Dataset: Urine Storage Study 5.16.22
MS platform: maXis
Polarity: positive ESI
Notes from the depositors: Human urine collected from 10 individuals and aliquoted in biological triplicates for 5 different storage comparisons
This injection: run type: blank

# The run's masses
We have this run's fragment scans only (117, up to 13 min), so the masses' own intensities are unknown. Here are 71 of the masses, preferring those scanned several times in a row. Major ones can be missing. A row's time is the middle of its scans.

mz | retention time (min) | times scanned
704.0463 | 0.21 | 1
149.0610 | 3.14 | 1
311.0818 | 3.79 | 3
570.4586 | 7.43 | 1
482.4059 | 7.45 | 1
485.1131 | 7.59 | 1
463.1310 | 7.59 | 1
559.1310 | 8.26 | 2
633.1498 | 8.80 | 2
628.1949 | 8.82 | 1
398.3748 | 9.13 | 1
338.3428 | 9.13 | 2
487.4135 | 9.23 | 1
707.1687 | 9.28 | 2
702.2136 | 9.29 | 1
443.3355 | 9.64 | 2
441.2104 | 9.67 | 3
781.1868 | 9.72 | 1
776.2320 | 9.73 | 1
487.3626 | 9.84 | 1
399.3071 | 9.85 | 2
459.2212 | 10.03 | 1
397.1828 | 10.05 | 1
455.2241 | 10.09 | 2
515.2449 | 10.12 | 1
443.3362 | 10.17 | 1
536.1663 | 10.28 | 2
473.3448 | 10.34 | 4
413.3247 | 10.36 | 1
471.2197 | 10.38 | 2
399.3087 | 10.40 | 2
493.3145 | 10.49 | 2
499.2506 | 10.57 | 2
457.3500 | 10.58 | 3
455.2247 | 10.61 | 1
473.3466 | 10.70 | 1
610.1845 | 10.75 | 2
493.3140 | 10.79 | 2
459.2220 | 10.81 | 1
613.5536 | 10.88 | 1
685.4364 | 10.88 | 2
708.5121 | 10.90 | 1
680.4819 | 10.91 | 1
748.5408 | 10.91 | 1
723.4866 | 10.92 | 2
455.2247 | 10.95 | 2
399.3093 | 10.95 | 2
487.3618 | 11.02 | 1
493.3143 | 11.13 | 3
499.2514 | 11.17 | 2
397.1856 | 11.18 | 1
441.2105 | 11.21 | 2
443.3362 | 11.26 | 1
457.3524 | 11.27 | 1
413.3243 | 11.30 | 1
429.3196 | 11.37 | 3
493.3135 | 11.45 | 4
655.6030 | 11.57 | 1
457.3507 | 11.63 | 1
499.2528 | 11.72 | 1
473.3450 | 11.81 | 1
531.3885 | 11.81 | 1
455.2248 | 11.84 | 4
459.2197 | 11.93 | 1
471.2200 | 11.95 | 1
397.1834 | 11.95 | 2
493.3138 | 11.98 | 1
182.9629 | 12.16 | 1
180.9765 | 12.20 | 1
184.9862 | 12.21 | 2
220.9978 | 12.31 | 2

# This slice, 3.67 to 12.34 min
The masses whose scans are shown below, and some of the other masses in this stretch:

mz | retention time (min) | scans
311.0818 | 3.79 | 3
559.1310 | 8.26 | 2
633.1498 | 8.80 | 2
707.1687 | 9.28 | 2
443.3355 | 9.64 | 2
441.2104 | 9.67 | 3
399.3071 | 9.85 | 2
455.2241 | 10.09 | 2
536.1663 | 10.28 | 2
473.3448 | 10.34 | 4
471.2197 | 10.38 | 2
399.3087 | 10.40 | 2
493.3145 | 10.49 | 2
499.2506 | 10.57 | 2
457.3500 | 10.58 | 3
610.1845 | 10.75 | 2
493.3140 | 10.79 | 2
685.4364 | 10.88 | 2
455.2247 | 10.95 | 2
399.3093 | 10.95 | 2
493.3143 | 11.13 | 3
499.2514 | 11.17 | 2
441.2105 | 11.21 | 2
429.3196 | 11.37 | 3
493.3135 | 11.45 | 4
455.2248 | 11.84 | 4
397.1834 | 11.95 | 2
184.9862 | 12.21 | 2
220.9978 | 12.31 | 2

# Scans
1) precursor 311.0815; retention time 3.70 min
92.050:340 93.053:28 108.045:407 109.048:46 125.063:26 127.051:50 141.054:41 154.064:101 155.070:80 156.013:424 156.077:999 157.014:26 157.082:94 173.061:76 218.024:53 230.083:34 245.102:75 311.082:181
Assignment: [M+H]+ of C12H14N4O4S, probably Sulfadimethoxine, COc1cc(NS(=O)(=O)c2ccc(N)cc2)nc(OC)n1. Confidence 0.79. Likely class: Benzene and substituted derivatives.
Peak formulas, by exact mass: 92.050 C6H6N+ (*c1ccc(N)cc1) | 108.045 C6H6NO+ | 127.051 C5H7N2O2+ | 141.054 C7H9O3+ | 155.070 C8H11O3+ | 156.077 C6H10N3O2+ (*Nc1cc(OC)nc(OC)n1) | 245.102 C12H13N4O2+ (loss of H2O2S) | 311.082 C12H15N4O4S+ precursor
Chance of each structure for C12H14N4O4S [M+H]+: Sulfadimethoxine, COc1cc(NS(=O)(=O)c2ccc(N)cc2)nc(OC)n1: 79% | sulphamoprine, COc1cc(OC)nc(NS(=O)(=O)c2ccc(N)cc2)n1: 9% | Sulfadoxine, COc1ncnc(NS(=O)(=O)c2ccc(N)cc2)c1OC: 5% | other: 7%

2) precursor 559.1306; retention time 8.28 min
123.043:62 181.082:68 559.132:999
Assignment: Reads as siloxane background ion. This scan alone may not settle the call. Confidence 0.93.

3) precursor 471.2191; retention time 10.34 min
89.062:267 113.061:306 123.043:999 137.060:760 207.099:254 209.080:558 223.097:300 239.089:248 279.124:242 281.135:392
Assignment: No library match. Tentative formulas, best first: C27H35O5S+ 0.23; C23H35O10+ 0.09; C30H31O5+ 0.08.

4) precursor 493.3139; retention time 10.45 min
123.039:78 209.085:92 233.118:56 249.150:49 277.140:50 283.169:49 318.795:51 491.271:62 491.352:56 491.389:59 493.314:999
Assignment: Ion formula probably C26H46NaO7+. Another ion of the same compound would help confirm this.

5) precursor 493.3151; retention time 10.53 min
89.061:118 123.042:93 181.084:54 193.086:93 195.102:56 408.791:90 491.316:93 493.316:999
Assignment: Ion formula probably C26H46NaO7+. Another ion of the same compound would help confirm this.

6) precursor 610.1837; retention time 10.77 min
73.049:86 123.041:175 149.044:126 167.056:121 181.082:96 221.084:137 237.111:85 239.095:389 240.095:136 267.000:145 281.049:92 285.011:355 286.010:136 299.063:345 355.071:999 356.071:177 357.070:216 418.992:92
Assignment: Reads as siloxane background ion. This scan alone may not settle the call. Confidence 0.93.

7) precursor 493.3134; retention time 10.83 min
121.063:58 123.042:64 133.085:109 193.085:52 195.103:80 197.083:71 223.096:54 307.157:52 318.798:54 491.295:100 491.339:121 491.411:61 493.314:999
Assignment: Ion formula probably C26H46NaO7+. This scan alone may not settle the call.

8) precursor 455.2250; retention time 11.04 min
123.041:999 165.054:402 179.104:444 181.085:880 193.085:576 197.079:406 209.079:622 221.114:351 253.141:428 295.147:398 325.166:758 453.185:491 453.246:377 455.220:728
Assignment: Ion formula probably C23H31N6O2S+. This scan alone may not settle the call. Confidence 0.68.
Peak formulas, by exact mass: 179.104 C7H11N6+ | 221.114 C9H13N6O+ | 253.141 C10H17N6O2+ | 295.147 C15H23N2O2S+ | 455.220 C23H31N6O2S+ precursor

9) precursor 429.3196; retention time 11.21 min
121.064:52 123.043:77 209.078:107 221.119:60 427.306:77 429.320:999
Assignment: Ion formula probably C24H45O6+. Confidence 0.74.
Peak formulas, by exact mass: 121.064 C8H9O+ | 429.320 C24H45O6+ precursor

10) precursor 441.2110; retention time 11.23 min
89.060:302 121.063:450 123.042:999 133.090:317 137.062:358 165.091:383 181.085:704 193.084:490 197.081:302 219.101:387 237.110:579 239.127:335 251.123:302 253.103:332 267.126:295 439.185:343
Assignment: Ion C20H34NaO9+, likely [M+Na]+ of C20H34O9; structure open. This scan alone may not settle the call. Confidence 0.75.
Peak formulas, by exact mass: 89.060 C4H9O2+ | 165.091 C10H13O2+ | 181.085 C10H13O3+ | 197.081 C10H13O4+ | 219.101 C13H15O3+ | 251.123 C12H20NaO4+ | 253.103 C11H18NaO5+

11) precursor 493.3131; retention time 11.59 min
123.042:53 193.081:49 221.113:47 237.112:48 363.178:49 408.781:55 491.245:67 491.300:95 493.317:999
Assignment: Ion formula probably C26H46NaO7+. This scan alone may not settle the call.

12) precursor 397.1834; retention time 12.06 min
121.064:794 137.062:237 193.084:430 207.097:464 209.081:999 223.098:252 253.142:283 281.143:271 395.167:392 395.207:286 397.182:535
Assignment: Ion C18H30NaO8+, likely [M+Na]+ of C18H30O8; structure open. This scan alone may not settle the call. Confidence 0.91.
Peak formulas, by exact mass: 121.064 C8H9O+ | 207.097 C10H16NaO3+ | 397.182 C18H30NaO8+ precursor

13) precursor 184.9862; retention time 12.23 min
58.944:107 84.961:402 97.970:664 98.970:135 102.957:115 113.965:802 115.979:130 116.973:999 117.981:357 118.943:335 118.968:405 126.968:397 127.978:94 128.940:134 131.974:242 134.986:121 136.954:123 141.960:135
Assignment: Reads as inorganic or metal-containing ion. Confidence 0.80.

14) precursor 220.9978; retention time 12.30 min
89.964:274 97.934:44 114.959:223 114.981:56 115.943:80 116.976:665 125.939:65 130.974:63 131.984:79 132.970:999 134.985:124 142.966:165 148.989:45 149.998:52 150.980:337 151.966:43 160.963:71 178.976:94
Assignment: Reads as inorganic or metal-containing ion. Confidence 0.80.

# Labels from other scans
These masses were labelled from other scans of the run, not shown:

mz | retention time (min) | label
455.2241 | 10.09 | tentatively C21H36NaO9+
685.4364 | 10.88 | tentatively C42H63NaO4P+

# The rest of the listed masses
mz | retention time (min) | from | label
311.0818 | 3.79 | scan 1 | likely Sulfadimethoxine, C12H14N4O4S [M+H]+, often an added standard
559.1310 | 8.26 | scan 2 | probably a siloxane background ion
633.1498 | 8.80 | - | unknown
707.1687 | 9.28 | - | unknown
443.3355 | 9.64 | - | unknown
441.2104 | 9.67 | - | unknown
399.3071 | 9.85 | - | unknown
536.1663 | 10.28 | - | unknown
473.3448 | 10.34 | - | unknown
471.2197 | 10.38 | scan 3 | unknown
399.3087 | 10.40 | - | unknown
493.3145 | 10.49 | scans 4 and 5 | tentatively C26H46NaO7+
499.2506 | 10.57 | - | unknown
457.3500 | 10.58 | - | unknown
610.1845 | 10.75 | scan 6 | probably a siloxane background ion
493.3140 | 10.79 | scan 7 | tentatively C26H46NaO7+
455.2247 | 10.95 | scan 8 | tentatively C23H31N6O2S+
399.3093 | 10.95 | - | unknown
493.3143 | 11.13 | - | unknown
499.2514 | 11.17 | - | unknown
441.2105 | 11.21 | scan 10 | probably C20H34O9 [M+Na]+
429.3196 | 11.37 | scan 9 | tentatively C24H45O6+
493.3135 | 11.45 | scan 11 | tentatively C26H46NaO7+
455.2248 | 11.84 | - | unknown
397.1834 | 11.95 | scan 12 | probably C18H30O8 [M+Na]+
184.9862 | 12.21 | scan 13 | probably an inorganic or metal-containing ion
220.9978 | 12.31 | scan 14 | probably an inorganic or metal-containing ion